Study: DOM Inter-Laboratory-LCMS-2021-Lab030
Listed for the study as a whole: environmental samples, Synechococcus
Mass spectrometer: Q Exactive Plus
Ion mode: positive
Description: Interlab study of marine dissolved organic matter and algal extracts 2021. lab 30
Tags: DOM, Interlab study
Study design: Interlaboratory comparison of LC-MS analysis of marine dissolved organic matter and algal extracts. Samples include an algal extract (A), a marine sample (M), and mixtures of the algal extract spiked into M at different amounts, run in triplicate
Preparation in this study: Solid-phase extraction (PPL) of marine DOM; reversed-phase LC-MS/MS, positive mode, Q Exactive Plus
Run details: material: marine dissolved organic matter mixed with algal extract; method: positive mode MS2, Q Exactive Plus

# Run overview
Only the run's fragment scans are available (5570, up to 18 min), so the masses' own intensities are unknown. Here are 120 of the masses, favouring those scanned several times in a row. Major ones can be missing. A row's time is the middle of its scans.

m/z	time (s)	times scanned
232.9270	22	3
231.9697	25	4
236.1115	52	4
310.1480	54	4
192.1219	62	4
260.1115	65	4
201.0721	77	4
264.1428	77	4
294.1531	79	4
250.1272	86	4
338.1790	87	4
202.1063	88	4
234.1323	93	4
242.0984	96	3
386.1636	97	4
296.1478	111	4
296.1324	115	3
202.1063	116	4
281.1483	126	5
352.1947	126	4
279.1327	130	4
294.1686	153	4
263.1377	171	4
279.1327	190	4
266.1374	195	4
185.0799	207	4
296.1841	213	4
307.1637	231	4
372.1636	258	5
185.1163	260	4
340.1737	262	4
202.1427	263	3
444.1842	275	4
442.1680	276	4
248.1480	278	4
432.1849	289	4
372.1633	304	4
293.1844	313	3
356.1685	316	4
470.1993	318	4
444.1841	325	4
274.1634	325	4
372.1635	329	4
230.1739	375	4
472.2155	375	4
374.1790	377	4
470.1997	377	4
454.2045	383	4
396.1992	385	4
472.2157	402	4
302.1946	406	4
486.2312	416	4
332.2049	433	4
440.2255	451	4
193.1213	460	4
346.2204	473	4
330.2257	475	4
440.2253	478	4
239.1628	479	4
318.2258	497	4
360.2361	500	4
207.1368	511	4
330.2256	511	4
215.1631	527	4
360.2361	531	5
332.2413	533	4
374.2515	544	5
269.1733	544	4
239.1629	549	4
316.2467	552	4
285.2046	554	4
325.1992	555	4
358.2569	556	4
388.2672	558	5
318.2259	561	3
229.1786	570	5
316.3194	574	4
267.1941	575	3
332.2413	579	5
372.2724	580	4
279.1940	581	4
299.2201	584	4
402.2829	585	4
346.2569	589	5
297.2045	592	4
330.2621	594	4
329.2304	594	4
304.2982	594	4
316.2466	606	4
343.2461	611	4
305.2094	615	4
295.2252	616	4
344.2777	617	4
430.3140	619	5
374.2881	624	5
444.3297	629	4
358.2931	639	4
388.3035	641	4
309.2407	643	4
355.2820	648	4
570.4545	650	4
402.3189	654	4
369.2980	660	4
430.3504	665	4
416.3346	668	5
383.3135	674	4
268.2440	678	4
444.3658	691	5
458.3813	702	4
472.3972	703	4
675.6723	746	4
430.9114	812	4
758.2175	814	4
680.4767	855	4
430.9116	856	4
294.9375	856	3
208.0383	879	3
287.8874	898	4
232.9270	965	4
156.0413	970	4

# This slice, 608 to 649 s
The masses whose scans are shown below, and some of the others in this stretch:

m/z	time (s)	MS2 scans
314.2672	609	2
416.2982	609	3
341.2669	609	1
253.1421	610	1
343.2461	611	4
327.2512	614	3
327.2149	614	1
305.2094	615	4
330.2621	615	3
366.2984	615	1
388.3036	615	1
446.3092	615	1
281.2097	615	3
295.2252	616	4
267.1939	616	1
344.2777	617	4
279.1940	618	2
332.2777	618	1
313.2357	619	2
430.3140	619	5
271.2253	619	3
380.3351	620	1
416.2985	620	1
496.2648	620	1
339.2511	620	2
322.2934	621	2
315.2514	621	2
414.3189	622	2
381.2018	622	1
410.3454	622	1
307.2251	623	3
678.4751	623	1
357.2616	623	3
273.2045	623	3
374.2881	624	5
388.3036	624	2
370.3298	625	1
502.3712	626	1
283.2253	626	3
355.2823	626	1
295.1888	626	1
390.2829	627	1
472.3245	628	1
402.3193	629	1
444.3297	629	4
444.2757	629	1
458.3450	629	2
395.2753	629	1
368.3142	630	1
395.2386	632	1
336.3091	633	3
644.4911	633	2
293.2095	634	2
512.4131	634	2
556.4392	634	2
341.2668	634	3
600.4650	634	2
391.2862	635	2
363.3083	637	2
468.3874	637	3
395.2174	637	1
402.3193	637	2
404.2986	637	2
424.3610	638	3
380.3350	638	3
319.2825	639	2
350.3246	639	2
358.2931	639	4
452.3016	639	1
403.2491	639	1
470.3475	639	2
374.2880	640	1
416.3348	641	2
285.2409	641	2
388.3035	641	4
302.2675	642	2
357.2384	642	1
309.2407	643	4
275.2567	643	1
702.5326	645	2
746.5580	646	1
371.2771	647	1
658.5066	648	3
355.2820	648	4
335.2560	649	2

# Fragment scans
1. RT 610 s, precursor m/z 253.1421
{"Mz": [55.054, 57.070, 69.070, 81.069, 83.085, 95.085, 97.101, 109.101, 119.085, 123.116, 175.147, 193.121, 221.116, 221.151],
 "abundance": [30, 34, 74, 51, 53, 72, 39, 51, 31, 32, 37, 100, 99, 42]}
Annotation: Tentative composition C14H21O4+. Possibly formed in the source. Estimated probability 0.68.
Annotated peaks:
- m/z 55.054 C4H7+
- m/z 57.070 C4H9+
- m/z 69.070 C5H9+
- m/z 81.069 C6H9+
- m/z 83.085 C6H11+
- m/z 95.085 C7H11+
- m/z 97.101 C7H13+
- m/z 109.101 C8H13+
- m/z 119.085 C9H11+
- m/z 123.116 C9H15+
- m/z 175.147 C13H19+ loss of CH2O4
- m/z 193.121 C12H17O2+ loss of C2H4O2
- m/z 221.116 C13H17O3+ loss of CH4O

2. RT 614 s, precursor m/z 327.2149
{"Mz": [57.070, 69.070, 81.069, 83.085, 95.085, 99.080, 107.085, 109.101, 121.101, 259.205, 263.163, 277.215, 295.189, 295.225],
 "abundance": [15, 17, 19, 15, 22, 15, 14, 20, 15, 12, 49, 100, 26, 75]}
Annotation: Composition C18H31O5+; not identified further. Estimated probability 0.91.
Annotated peaks:
- m/z 57.070 C4H9+
- m/z 69.070 C5H9+
- m/z 81.069 C6H9+
- m/z 83.085 C6H11+
- m/z 95.085 C7H11+
- m/z 99.080 C6H11O+
- m/z 107.085 C8H11+
- m/z 109.101 C8H13+
- m/z 121.101 C9H13+
- m/z 263.163 C16H23O3+
- m/z 295.189 C17H27O4+ loss of CH4O

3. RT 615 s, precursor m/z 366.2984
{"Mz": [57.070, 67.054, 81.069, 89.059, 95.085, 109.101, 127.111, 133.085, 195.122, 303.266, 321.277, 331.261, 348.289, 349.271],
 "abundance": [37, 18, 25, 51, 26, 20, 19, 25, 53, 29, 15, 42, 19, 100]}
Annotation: Composition C22H40NO3+; not identified further. Estimated probability 1.00.
Annotated peaks:
- m/z 57.070 C4H9+
- m/z 67.054 C5H7+
- m/z 81.069 C6H9+
- m/z 95.085 C7H11+
- m/z 109.101 C8H13+
- m/z 127.111 C8H15O+
- m/z 303.266 C21H35O+ loss of CH5NO2
- m/z 321.277 C21H37O2+ loss of CH3NO
- m/z 331.261 C22H35O2+ loss of H2O + NH3
- m/z 348.289 C22H38NO2+ loss of H2O

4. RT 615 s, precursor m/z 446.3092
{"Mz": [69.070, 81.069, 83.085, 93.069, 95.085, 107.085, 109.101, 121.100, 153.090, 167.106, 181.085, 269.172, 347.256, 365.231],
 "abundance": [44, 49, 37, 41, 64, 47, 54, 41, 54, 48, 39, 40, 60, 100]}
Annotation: Ion C23H44NO7+, likely [M+NH4]+ of C23H40O7; structure open. Estimated probability 0.86.
Annotated peaks:
- m/z 69.070 C5H9+
- m/z 81.069 C6H9+
- m/z 83.085 C6H11+
- m/z 93.069 C7H9+
- m/z 95.085 C7H11+
- m/z 107.085 C8H11+
- m/z 109.101 C8H13+
- m/z 121.100 C9H13+
- m/z 153.090 C9H13O2+
- m/z 167.106 C10H15O2+
- m/z 181.085 C10H13O3+
- m/z 347.256 C22H35O3+
- m/z 365.231 C21H33O5+

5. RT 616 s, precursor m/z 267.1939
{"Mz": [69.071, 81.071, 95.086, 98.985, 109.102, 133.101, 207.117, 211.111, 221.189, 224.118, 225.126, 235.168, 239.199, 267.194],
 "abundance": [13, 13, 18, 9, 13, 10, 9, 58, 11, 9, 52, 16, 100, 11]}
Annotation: Composition C16H27O3+; not identified further. A better scan would help confirm this.

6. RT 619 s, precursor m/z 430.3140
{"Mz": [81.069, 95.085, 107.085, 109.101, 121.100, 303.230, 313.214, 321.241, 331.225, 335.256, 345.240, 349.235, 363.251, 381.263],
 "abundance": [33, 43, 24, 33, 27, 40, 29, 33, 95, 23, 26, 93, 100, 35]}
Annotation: Tentative formulas, best first: C23H44NO6+ 0.82. Assuming C23H44NO6+: peaks explained: 363.251 C22H35O4+, 349.235 C21H33O4+, 345.240 C22H33O3+, 335.256 C21H35O3+, 331.225 C21H31O3+, 321.241 C20H33O3+, 313.214 C21H29O2+, 303.230 C20H31O2+, 121.100 C9H13+, 109.101 C8H13+, 107.085 C8H11+, 95.085 C7H11+, 81.069 C6H9+. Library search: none.

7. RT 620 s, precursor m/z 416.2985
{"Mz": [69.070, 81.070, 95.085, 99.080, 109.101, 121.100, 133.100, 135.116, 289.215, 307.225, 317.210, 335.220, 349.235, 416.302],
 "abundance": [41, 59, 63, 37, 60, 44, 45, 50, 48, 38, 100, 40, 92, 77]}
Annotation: Tentative formulas, best first: C22H42NO6+ 0.82. Assuming C22H42NO6+: fragment formulas: 349.235 C21H33O4+, 335.220 C20H31O4+, 317.210 C20H29O3+, 307.225 C19H31O3+, 289.215 C19H29O2+, 135.116 C10H15+, 133.100 C10H13+, 121.100 C9H13+, 109.101 C8H13+, 99.080 C6H11O+, 95.085 C7H11+, 81.070 C6H9+, 69.070 C5H9+. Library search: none.

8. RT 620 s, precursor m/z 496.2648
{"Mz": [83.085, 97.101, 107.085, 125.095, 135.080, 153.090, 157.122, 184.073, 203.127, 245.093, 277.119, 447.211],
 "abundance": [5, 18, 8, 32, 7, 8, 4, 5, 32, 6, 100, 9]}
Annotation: Ion C23H43ClNO8+, likely [M+NH4]+ of C23H39ClO8; structure open. Estimated probability 0.78. Likely class: Carboxylic acids and derivatives.
Annotated peaks:
- m/z 83.085 C6H11+
- m/z 97.101 C7H13+
- m/z 107.085 C8H11+
- m/z 125.095 C8H13O+
- m/z 135.080 C9H11O+
- m/z 153.090 C9H13O2+
- m/z 203.127 C10H19O4+
- m/z 245.093 C12H18ClO3+
- m/z 277.119 C13H22ClO4+

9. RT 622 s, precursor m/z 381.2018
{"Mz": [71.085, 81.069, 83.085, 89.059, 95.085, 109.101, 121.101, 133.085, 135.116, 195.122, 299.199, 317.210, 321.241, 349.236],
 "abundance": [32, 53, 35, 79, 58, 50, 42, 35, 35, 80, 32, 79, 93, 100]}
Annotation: Tentative composition C19H34KO5+. Another ion of the same compound would help confirm this. Estimated probability 0.57.
Annotated peaks:
- m/z 71.085 C5H11+
- m/z 81.069 C6H9+
- m/z 83.085 C6H11+
- m/z 95.085 C7H11+
- m/z 109.101 C8H13+
- m/z 121.101 C9H13+
- m/z 135.116 C10H15+
- m/z 195.122 C8H19O5+

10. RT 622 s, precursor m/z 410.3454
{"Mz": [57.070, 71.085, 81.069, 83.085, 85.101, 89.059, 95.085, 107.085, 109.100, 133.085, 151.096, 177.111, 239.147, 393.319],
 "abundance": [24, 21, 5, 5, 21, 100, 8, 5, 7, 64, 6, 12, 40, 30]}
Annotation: Tentatively 2-[2-[2-[2-(2-undecoxyethoxy)ethoxy]ethoxy]ethoxy]ethanol, CCCCCCCCCCCOCCOCCOCCOCCOCCO or a related isomer (C21H44O6, [M+NH4]+). Estimated probability 0.63. Likely class: Organooxygen compounds.
Annotated peaks:
- m/z 57.070 C4H9+
- m/z 71.085 C5H11+
- m/z 81.069 C6H9+
- m/z 83.085 C6H11+
- m/z 85.101 C6H13+
- m/z 95.085 C7H11+
- m/z 107.085 C8H11+
- m/z 109.100 C8H13+
- m/z 151.096 C6H15O4+
- m/z 239.147 C10H23O6+
- m/z 393.319 C21H45O6+ loss of NH3

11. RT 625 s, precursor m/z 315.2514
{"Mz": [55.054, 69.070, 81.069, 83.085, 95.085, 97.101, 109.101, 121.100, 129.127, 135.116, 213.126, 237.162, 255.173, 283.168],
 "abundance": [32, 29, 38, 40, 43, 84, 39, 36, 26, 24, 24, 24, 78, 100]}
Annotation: Ion C18H35O4+, likely [M+H]+ of C18H34O4; structure open. Estimated probability 0.98.
Annotated peaks:
- m/z 55.054 C4H7+
- m/z 69.070 C5H9+
- m/z 81.069 C6H9+
- m/z 83.085 C6H11+
- m/z 95.085 C7H11+
- m/z 97.101 C7H13+
- m/z 109.101 C8H13+
- m/z 121.100 C9H13+
- m/z 129.127 C8H17O+
- m/z 135.116 C10H15+

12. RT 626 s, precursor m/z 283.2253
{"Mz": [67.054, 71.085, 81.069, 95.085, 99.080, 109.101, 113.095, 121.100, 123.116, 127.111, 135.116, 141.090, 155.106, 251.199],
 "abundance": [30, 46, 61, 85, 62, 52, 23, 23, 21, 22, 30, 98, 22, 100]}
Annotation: A weak lead: FA 16:2;O methyl ester, C17H30O3, [M+H]+. Estimated probability 0.52.
Annotated peaks:
- m/z 67.054 C5H7+
- m/z 71.085 C5H11+
- m/z 81.069 C6H9+
- m/z 95.085 C7H11+
- m/z 99.080 C6H11O+
- m/z 109.101 C8H13+
- m/z 113.095 C7H13O+
- m/z 121.100 C9H13+
- m/z 123.116 C9H15+
- m/z 127.111 C8H15O+
- m/z 135.116 C10H15+
- m/z 141.090 C8H13O2+
- m/z 155.106 C9H15O2+
- m/z 251.199 C16H27O2+ loss of CH4O

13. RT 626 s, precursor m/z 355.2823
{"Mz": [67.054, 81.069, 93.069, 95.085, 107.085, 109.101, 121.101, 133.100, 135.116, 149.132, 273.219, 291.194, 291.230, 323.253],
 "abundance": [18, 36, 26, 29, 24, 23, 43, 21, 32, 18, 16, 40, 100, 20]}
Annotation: Ion C21H39O4+, likely [M+H]+ of C21H38O4; structure open. Estimated probability 0.85.
Annotated peaks:
- m/z 67.054 C5H7+
- m/z 81.069 C6H9+
- m/z 93.069 C7H9+
- m/z 95.085 C7H11+
- m/z 107.085 C8H11+
- m/z 109.101 C8H13+
- m/z 121.101 C9H13+
- m/z 133.100 C10H13+
- m/z 135.116 C10H15+
- m/z 149.132 C11H17+
- m/z 273.219 C19H29O+
- m/z 291.230 C19H31O2+

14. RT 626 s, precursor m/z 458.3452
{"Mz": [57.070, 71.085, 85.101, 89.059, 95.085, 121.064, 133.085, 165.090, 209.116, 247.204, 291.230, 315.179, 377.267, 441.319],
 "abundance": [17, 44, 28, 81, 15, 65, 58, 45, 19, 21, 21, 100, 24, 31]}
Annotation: Ion C25H48NO6+, likely [M+NH4]+ of C25H44O6; structure open. Estimated probability 0.95. Likely class: Benzene and substituted derivatives.
Possible structures for C25H44O6 [M+NH4]+ (probability):
- CCCCCCC(C)(C)c1ccc(OCCOCCOCCOCCOCCO)cc1, p=0.28
- CCCCCCCCCc1ccc(OCCOCCOCCOCCOCCO)cc1, p=0.14
- other, p=0.58
Annotated peaks:
- m/z 57.070 C4H9+
- m/z 71.085 C5H11+
- m/z 85.101 C6H13+
- m/z 95.085 C7H11+
- m/z 121.064 C8H9O+
- m/z 165.090 C10H13O2+
- m/z 209.116 C12H17O3+
- m/z 247.204 C17H27O+
- m/z 315.179 C16H27O6+
- m/z 377.267 C23H37O4+
- m/z 441.319 C25H45O6+ loss of NH3

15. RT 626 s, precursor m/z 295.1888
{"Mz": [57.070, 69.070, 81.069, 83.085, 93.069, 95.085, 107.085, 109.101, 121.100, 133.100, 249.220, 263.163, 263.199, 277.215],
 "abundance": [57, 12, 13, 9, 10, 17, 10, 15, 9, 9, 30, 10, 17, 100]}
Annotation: Composition C17H27O4+; not identified further.

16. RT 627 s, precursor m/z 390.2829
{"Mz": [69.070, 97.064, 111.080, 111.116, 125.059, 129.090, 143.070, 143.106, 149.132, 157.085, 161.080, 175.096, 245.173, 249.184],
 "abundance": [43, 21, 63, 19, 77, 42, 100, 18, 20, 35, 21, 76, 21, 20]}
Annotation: Ion C20H40NO6+, likely [M+NH4]+ of C20H36O6; structure open. Estimated probability 0.89.
Annotated peaks:
- m/z 69.070 C5H9+
- m/z 97.064 C6H9O+
- m/z 111.080 C7H11O+
- m/z 111.116 C8H15+
- m/z 125.059 C7H9O2+
- m/z 129.090 C7H13O2+
- m/z 143.070 C7H11O3+
- m/z 143.106 C8H15O2+
- m/z 149.132 C11H17+
- m/z 157.085 C8H13O3+
- m/z 161.080 C7H13O4+
- m/z 175.096 C8H15O4+
- m/z 245.173 C13H25O4+

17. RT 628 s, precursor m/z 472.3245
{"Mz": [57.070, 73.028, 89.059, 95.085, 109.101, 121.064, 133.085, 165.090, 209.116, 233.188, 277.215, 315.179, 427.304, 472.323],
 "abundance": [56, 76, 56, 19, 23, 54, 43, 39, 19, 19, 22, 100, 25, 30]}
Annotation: Ion C25H46NO7+, likely [M+NH4]+ of C25H42O7; structure open. Estimated probability 0.90.
Annotated peaks:
- m/z 57.070 C4H9+
- m/z 73.028 C3H5O2+
- m/z 95.085 C7H11+
- m/z 109.101 C8H13+
- m/z 121.064 C8H9O+
- m/z 165.090 C10H13O2+
- m/z 209.116 C12H17O3+
- m/z 233.188 C16H25O+
- m/z 277.215 C18H29O2+
- m/z 315.179 C16H27O6+
- m/z 427.304 C24H43O6+ loss of CH3NO
- m/z 472.323 C25H46NO7+ (precursor)

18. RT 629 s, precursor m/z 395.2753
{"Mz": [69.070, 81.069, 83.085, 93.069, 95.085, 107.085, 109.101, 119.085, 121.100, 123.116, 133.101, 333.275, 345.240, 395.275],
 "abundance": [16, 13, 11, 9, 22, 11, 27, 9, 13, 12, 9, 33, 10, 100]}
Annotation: Tentative composition C21H40NaO5+. Another ion of the same compound would help confirm this. Estimated probability 0.79.
Annotated peaks:
- m/z 69.070 C5H9+
- m/z 81.069 C6H9+
- m/z 83.085 C6H11+
- m/z 93.069 C7H9+
- m/z 95.085 C7H11+
- m/z 107.085 C8H11+
- m/z 109.101 C8H13+
- m/z 119.085 C9H11+
- m/z 121.100 C9H13+
- m/z 123.116 C9H15+
- m/z 133.101 C10H13+
- m/z 333.275 C20H38NaO2+ loss of CH2O3
- m/z 395.275 C21H40NaO5+ (precursor)

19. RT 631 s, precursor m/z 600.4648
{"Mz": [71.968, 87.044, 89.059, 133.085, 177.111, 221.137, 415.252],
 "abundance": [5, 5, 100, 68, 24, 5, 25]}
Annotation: [M+NH4]+ of C30H62O10; probably Polidocanol, CCCCCCCCCCCCOCCOCCOCCOCCOCCOCCOCCOCCOCCO or a near isomer. Estimated probability 0.86. Likely class: Organooxygen compounds.
Annotated peaks:
- m/z 87.044 C4H7O2+
- m/z 89.059 C4H9O2+
- m/z 133.085 C6H13O3+
- m/z 177.111 C8H17O4+
- m/z 221.137 C10H21O5+
- m/z 415.252 C18H39O10+

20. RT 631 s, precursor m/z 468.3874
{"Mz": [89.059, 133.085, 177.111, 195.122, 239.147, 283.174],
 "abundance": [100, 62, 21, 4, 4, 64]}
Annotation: Ion C24H54NO7+, likely [M+NH4]+ of C24H50O7; structure open. Estimated probability 0.84. Likely class: Organooxygen compounds.
Possible structures for C24H50O7 [M+NH4]+ (probability):
- Hexaethylene glycol monododecyl ether, CCCCCCCCCCCCOCCOCCOCCOCCOCCOCCO, p=0.38
- CCCCCCCCCCC(C)OCCOCCOCCOCCOCCOCCO (in silico), p=0.05
- other, p=0.57
Annotated peaks:
- m/z 195.122 C8H19O5+
- m/z 239.147 C10H23O6+
- m/z 283.174 C12H27O7+

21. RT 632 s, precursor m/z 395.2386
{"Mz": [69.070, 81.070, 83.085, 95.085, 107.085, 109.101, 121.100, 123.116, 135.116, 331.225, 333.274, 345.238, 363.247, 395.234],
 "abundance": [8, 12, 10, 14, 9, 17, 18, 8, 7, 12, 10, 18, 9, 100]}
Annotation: Appears at about the same time as scan 16, and together they fit one molecule, C20H36O6, as [M+NH4]+ there and [M+Na]+ here. From this scan alone: Fragments with one fitting formula: 135.116 C10H15+, 123.116 C9H15+, 121.100 C9H13+, 109.101 C8H13+, 107.085 C8H11+, 95.085 C7H11+, 83.085 C6H11+, 81.070 C6H9+, 69.070 C5H9+. Formula: undetermined. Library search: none.

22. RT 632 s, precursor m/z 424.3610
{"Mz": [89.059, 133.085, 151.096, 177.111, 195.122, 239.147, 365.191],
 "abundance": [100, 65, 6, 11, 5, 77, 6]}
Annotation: [M+NH4]+ of C22H46O6; probably Laureth-5, CCCCCCCCCCCCOCCOCCOCCOCCOCCO or a near isomer. Estimated probability 0.78. Likely class: Organooxygen compounds.
Possible structures for C22H46O6 [M+NH4]+ (probability):
- Laureth-5, CCCCCCCCCCCCOCCOCCOCCOCCOCCO, p=0.49
- CCCCCCCCCCC(C)OCCOCCOCCOCCOCCO, p=0.17
- CCCCCCCCCC(CC)OCCOCCOCCOCCOCCO, p=0.09
- CCCCCCCC(CCCC)OCCOCCOCCOCCOCCO, p=0.04
- other, p=0.21
Annotated peaks:
- m/z 151.096 C6H15O4+
- m/z 195.122 C8H19O5+
- m/z 239.147 C10H23O6+

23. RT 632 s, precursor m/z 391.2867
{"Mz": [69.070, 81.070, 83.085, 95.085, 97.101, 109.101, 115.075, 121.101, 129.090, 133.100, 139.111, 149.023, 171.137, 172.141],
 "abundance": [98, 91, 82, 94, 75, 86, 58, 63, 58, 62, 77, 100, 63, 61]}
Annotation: Fragments with one fitting formula: 171.137 C10H19O2+, 139.111 C9H15O+, 133.100 C10H13+, 129.090 C7H13O2+, 121.101 C9H13+, 115.075 C6H11O2+, 109.101 C8H13+, 97.101 C7H13+, 95.085 C7H11+, 83.085 C6H11+, 81.070 C6H9+, 69.070 C5H9+. Formula: undetermined. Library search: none.

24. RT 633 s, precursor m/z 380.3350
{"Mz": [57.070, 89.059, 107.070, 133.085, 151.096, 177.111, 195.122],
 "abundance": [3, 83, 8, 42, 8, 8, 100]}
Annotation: Tentatively 3,6,9,12-Tetraoxatetracosan-1-ol, CCCCCCCCCCCCOCCOCCOCCOCCO or a related isomer (C20H42O5, [M+NH4]+). Estimated probability 0.69.
Annotated peaks:
- m/z 107.070 C4H11O3+
- m/z 151.096 C6H15O4+
- m/z 195.122 C8H19O5+

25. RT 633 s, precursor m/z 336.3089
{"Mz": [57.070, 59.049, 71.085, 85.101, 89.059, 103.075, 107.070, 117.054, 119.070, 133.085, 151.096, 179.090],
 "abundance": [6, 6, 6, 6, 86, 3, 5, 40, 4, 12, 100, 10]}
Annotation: Tentatively Triethylene Glycol Monododecyl Ether, CCCCCCCCCCCCOCCOCCOCCO or a related isomer (C18H38O4, [M+NH4]+). Estimated probability 0.68. Likely class: Organooxygen compounds.
Annotated peaks:
- m/z 57.070 C4H9+
- m/z 59.049 C3H7O+
- m/z 71.085 C5H11+
- m/z 85.101 C6H13+
- m/z 107.070 C4H11O3+
- m/z 117.054 C5H9O3+
- m/z 151.096 C6H15O4+

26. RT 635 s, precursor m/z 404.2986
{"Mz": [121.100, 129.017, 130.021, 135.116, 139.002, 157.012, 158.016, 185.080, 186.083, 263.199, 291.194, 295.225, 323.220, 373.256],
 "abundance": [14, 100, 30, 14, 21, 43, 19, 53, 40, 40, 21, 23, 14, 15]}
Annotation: Ion C21H42NO6+, likely [M+NH4]+ of C21H38O6; structure open. A better scan would help confirm this. Estimated probability 0.88.
Annotated peaks:
- m/z 121.100 C9H13+
- m/z 129.017 C5H5O4+
- m/z 135.116 C10H15+
- m/z 157.012 C6H5O5+
- m/z 185.080 C9H13O4+
- m/z 291.194 C18H27O3+
- m/z 295.225 C18H31O3+
- m/z 323.220 C19H31O4+
- m/z 373.256 C20H37O6+ loss of CH5N

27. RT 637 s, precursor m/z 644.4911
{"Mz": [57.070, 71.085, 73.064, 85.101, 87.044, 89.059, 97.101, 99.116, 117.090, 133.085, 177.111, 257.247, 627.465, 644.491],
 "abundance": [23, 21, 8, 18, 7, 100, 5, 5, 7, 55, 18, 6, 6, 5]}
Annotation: Tentatively CCCCCCCCCCCCOCCOCCOCCOCCOCCOCCOCCOCCOCCOCCO or a related isomer (C32H66O11, [M+NH4]+). Estimated probability 0.53. Likely class: Organooxygen compounds.
Annotated peaks:
- m/z 57.070 C4H9+
- m/z 71.085 C5H11+
- m/z 73.064 C4H9O+
- m/z 85.101 C6H13+
- m/z 87.044 C4H7O2+
- m/z 89.059 C4H9O2+
- m/z 97.101 C7H13+
- m/z 99.116 C7H15+
- m/z 117.090 C6H13O2+
- m/z 133.085 C6H13O3+
- m/z 177.111 C8H17O4+
- m/z 257.247 C16H33O2+
- m/z 627.465 C32H67O11+ loss of NH3
- m/z 644.491 C32H70NO11+ (precursor)

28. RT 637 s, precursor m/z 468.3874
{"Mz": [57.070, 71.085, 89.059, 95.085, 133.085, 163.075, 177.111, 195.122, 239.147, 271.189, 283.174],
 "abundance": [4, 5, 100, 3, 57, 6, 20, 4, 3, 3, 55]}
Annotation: Ion C24H54NO7+, likely [M+NH4]+ of C24H50O7; structure open. Estimated probability 0.83.
Possible structures for C24H50O7 [M+NH4]+ (probability):
- Hexaethylene glycol monododecyl ether, CCCCCCCCCCCCOCCOCCOCCOCCOCCOCCO, p=0.38
- CCCCCCCCCCC(C)OCCOCCOCCOCCOCCOCCO (in silico), p=0.05
- other, p=0.57
Annotated peaks:
- m/z 71.085 C5H11+
- m/z 163.075 C10H11O2+
- m/z 195.122 C8H19O5+
- m/z 283.174 C12H27O7+

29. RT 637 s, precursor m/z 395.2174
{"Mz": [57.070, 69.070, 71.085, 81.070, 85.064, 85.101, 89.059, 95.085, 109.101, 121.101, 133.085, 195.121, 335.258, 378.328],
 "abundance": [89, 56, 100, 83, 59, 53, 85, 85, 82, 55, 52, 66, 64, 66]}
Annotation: Ion C20H36KO5+, likely [M+K]+ of C20H36O5; structure open. Another ion of the same compound would help confirm this. Estimated probability 0.81.
Annotated peaks:
- m/z 57.070 C4H9+
- m/z 69.070 C5H9+
- m/z 71.085 C5H11+
- m/z 81.070 C6H9+
- m/z 85.064 C5H9O+
- m/z 85.101 C6H13+
- m/z 95.085 C7H11+
- m/z 109.101 C8H13+
- m/z 121.101 C9H13+
- m/z 195.121 C8H19O5+

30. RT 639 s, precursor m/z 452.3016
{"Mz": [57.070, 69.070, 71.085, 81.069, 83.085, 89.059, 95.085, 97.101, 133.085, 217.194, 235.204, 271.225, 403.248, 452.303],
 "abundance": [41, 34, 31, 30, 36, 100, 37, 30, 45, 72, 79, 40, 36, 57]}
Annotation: Ion C22H46NO6S+, likely [M+NH4]+ of C22H42O6S; structure open. Estimated probability 0.82.
Annotated peaks:
- m/z 57.070 C4H9+
- m/z 69.070 C5H9+
- m/z 71.085 C5H11+
- m/z 81.069 C6H9+
- m/z 83.085 C6H11+
- m/z 95.085 C7H11+
- m/z 97.101 C7H13+
- m/z 217.194 C16H25+
- m/z 235.204 C16H27O+
- m/z 271.225 C16H31O3+
- m/z 403.248 C21H39O5S+
- m/z 452.303 C22H46NO6S+ (precursor)

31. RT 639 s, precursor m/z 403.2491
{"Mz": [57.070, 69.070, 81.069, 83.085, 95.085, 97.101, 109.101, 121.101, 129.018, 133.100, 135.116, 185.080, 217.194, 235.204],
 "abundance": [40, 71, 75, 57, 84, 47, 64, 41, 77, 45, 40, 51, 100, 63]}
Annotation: Fragments with one fitting formula: 135.116 C10H15+, 133.100 C10H13+, 129.018 C5H5O4+, 121.101 C9H13+, 109.101 C8H13+, 97.101 C7H13+, 95.085 C7H11+, 83.085 C6H11+, 81.069 C6H9+, 69.070 C5H9+, 57.070 C4H9+. Tentative formulas, best first: C21H39O5S+ 0.46. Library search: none.

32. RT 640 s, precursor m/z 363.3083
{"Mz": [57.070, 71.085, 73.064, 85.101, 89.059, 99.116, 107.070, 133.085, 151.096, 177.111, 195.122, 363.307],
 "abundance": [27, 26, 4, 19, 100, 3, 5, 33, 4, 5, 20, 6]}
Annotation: Comes out with scan 24, and together they fit one molecule, C20H42O5, as [M+NH4]+ there and [M+H]+ here. Neutral formula C20H42O5 ([M+H]+); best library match 3,6,9,12-Tetraoxatetracosan-1-ol, SMILES CCCCCCCCCCCCOCCOCCOCCOCCO. The spectrum does not place double bonds or branches.
Annotated peaks:
- m/z 57.070 C4H9+
- m/z 71.085 C5H11+
- m/z 73.064 C4H9O+
- m/z 85.101 C6H13+
- m/z 99.116 C7H15+
- m/z 107.070 C4H11O3+
- m/z 151.096 C6H15O4+
- m/z 195.122 C8H19O5+
- m/z 363.307 C20H43O5+ (precursor)

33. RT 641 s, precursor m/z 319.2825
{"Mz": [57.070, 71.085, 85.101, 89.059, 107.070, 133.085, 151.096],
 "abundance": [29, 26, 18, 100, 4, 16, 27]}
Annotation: Level 2: Triethylene Glycol Monododecyl Ether | C18H38O4 | [M+H]+ | CCCCCCCCCCCCOCCOCCOCCO Branching and double-bond position are not determined by this spectrum.
Annotated peaks:
- m/z 57.070 C4H9+
- m/z 71.085 C5H11+
- m/z 85.101 C6H13+
- m/z 107.070 C4H11O3+
- m/z 151.096 C6H15O4+

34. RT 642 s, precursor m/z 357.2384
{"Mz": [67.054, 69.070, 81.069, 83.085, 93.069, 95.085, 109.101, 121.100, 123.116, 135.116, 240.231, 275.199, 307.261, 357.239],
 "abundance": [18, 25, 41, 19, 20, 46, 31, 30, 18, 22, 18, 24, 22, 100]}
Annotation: Appears at about the same time as scan 33, and the two masses fit one molecule, C18H38O4, as [M+H]+ there and [M+K]+ here. From this scan alone: Ion C21H34NaO3+, likely [M+Na]+ of C21H34O3; structure open. Estimated probability 0.76.
Annotated peaks:
- m/z 67.054 C5H7+
- m/z 69.070 C5H9+
- m/z 81.069 C6H9+
- m/z 83.085 C6H11+
- m/z 93.069 C7H9+
- m/z 95.085 C7H11+
- m/z 109.101 C8H13+
- m/z 121.100 C9H13+
- m/z 123.116 C9H15+
- m/z 135.116 C10H15+
- m/z 275.199 C18H27O2+ loss of C3H7NaO
- m/z 357.239 C21H34NaO3+ (precursor)

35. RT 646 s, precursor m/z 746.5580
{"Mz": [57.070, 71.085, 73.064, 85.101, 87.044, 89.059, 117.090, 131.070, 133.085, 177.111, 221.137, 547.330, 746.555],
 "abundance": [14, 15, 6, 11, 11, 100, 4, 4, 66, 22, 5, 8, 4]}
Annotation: Tentative composition C37H80NO13+. Estimated probability 0.66. Likely class: Organooxygen compounds.
Possible structures for C37H76O13 [M+NH4]+ (probability):
- CCCCCCCCCCCCCOCCOCCOCCOCCOCCOCCOCCOCCOCCOCCOCCOCCO, p=0.16
- CCCCCCCCCCCC(C)OCCOCCOCCOCCOCCOCCOCCOCCOCCOCCOCCOCCO (in silico), p=0.06
- other, p=0.78
Annotated peaks:
- m/z 57.070 C4H9+
- m/z 71.085 C5H11+
- m/z 73.064 C4H9O+
- m/z 85.101 C6H13+
- m/z 87.044 C4H7O2+
- m/z 89.059 C4H9O2+
- m/z 117.090 C6H13O2+
- m/z 131.070 C6H11O3+
- m/z 133.085 C6H13O3+
- m/z 177.111 C8H17O4+
- m/z 221.137 C10H21O5+
- m/z 547.330 C24H51O13+
- m/z 746.555 C37H80NO13+ (precursor)

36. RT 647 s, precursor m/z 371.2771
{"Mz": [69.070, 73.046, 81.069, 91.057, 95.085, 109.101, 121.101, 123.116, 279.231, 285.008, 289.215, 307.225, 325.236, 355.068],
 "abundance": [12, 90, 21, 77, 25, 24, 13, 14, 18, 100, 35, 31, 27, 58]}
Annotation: Tentative composition C21H39O5+. A better scan would help confirm this. Some main peaks are unassigned, so the spectrum may be mixed.

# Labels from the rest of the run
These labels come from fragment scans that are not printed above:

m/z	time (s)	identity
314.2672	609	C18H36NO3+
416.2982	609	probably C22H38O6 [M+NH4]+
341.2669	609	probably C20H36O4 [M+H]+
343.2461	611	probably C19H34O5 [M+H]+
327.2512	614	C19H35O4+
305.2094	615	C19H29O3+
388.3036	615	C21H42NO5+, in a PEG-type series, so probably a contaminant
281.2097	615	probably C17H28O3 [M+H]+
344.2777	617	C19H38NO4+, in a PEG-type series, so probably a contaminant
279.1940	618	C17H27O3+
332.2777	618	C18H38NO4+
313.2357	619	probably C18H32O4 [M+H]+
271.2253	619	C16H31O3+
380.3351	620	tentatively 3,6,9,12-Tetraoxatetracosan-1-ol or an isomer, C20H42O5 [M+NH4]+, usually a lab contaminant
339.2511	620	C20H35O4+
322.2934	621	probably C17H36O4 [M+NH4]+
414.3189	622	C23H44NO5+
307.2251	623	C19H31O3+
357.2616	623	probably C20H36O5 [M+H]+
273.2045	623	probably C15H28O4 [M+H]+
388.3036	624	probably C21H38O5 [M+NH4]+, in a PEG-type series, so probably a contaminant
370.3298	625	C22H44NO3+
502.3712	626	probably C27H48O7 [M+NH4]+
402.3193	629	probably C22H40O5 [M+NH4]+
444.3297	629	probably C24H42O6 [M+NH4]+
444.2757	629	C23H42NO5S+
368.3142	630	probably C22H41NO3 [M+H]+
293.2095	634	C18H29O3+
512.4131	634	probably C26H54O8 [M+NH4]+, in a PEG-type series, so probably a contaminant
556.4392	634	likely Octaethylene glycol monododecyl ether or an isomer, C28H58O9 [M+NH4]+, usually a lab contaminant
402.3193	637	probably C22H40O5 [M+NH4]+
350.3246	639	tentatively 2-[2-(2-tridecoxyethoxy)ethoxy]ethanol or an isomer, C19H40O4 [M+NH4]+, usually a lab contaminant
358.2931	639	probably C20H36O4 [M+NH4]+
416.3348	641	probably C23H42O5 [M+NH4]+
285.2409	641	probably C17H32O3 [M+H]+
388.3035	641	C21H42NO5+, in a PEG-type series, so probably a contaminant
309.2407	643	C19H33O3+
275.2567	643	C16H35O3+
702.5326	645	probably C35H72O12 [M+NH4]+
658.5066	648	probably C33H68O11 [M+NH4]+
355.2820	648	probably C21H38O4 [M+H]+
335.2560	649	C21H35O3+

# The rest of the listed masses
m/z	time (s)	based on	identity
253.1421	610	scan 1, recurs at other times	tentatively C14H21O4+ (perhaps background, or a peak's tail)
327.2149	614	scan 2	C18H31O5+
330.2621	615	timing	probably [M+NH4]+ of the molecule that gives 313.2357 (C18H32O4)
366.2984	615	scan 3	C22H40NO3+
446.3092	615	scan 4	probably C23H40O7 [M+NH4]+
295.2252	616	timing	probably [M+H-H2O]+ of the molecule that gives 313.2357 (C18H32O4)
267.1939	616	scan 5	probably C16H27O3+
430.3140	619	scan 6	unknown
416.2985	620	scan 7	unknown
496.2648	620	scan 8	probably C23H39ClO8 [M+NH4]+
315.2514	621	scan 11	probably C18H34O4 [M+H]+
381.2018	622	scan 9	tentatively C19H34KO5+
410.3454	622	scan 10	tentatively 2-[2-[2-[2-(2-undecoxyethoxy)ethoxy]ethoxy]ethoxy]ethanol or an isomer, C21H44O6 [M+NH4]+, usually a lab contaminant
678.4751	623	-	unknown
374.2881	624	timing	probably [M+NH4]+ of the molecule that gives 357.2616 (C20H36O5)
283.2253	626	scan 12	tentatively FA 16:2;O methyl ester, C17H30O3 [M+H]+
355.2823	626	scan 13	probably C21H38O4 [M+H]+
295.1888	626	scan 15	probably C17H27O4+
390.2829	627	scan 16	probably C20H36O6 [M+NH4]+
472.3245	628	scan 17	probably C25H42O7 [M+NH4]+
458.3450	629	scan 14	probably C25H44O6 [M+NH4]+
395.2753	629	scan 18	tentatively C21H40NaO5+
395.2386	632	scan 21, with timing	probably [M+Na]+ of the molecule that gives 390.2829 (C20H36O6)
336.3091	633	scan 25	tentatively Triethylene Glycol Monododecyl Ether or an isomer, C18H38O4 [M+NH4]+, usually a lab contaminant
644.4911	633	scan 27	tentatively CCCCCCCCCCCCOCCOCCOCCOCCOCCOCCOCCOCCOCCOCCO or an isomer, C32H66O11 [M+NH4]+, usually a lab contaminant
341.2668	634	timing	probably [M+H]+ of the molecule that gives 358.2931 (C20H36O4)
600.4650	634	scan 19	likely Polidocanol or an isomer, C30H62O10 [M+NH4]+, usually a lab contaminant
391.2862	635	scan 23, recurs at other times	unknown (perhaps background, or a peak's tail)
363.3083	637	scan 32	putatively 3,6,9,12-Tetraoxatetracosan-1-ol or an isomer, C20H42O5 [M+H]+, usually a lab contaminant
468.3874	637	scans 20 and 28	probably C24H50O7 [M+NH4]+, in a PEG-type series, so probably a contaminant
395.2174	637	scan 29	probably C20H36O5 [M+K]+
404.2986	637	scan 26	probably C21H38O6 [M+NH4]+
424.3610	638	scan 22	likely Laureth-5 or an isomer, C22H46O6 [M+NH4]+, usually a lab contaminant
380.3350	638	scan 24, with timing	probably [M+NH4]+ of the molecule that gives 363.3083 (putatively 3,6,9,12-Tetraoxatetracosan-1-ol or an isomer), usually a lab contaminant
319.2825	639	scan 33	putatively Triethylene Glycol Monododecyl Ether or an isomer, C18H38O4 [M+H]+, usually a lab contaminant
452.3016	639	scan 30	probably C22H42O6S [M+NH4]+
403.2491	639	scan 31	unknown
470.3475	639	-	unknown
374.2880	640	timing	probably [M+NH4]+ of the molecule that gives 395.2174 (C20H36O5)
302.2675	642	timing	probably [M+NH4]+ of the molecule that gives 285.2409 (C17H32O3)
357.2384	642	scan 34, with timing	probably C21H34O3 [M+Na]+, though it may just be [M+K]+ of the molecule that gives 319.2825 (putatively Triethylene Glycol Monododecyl Ether or an isomer), usually a lab contaminant
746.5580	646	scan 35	tentatively C37H80NO13+
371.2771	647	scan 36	tentatively C21H39O5+ (the spectrum may be mixed)

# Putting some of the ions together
- At 619 s, 3 masses probably come from one molecule, C18H32O4: 313.2357 [M+H]+, 330.2621 [M+NH4]+ and 295.2252 [M+H-H2O]+.
- At 623 s, 2 masses probably come from one molecule, C20H36O5: 357.2616 [M+H]+ and 374.2881 [M+NH4]+.
- At 627 s, 2 masses probably come from one molecule, C20H36O6: 390.2829 [M+NH4]+ and 395.2386 [M+Na]+.
- At 637 s, 2 masses probably come from one molecule, putatively 3,6,9,12-Tetraoxatetracosan-1-ol or an isomer (C20H42O5), usually a lab contaminant: 363.3083 [M+H]+ and 380.3350 [M+NH4]+.
- At 637 s, 2 masses probably come from one molecule, C20H36O5: 395.2174 [M+K]+ and 374.2880 [M+NH4]+.
- At 639 s, 2 masses probably come from one molecule, C20H36O4: 358.2931 [M+NH4]+ and 341.2668 [M+H]+.
- At 641 s, 2 masses probably come from one molecule, C17H32O3: 285.2409 [M+H]+ and 302.2675 [M+NH4]+.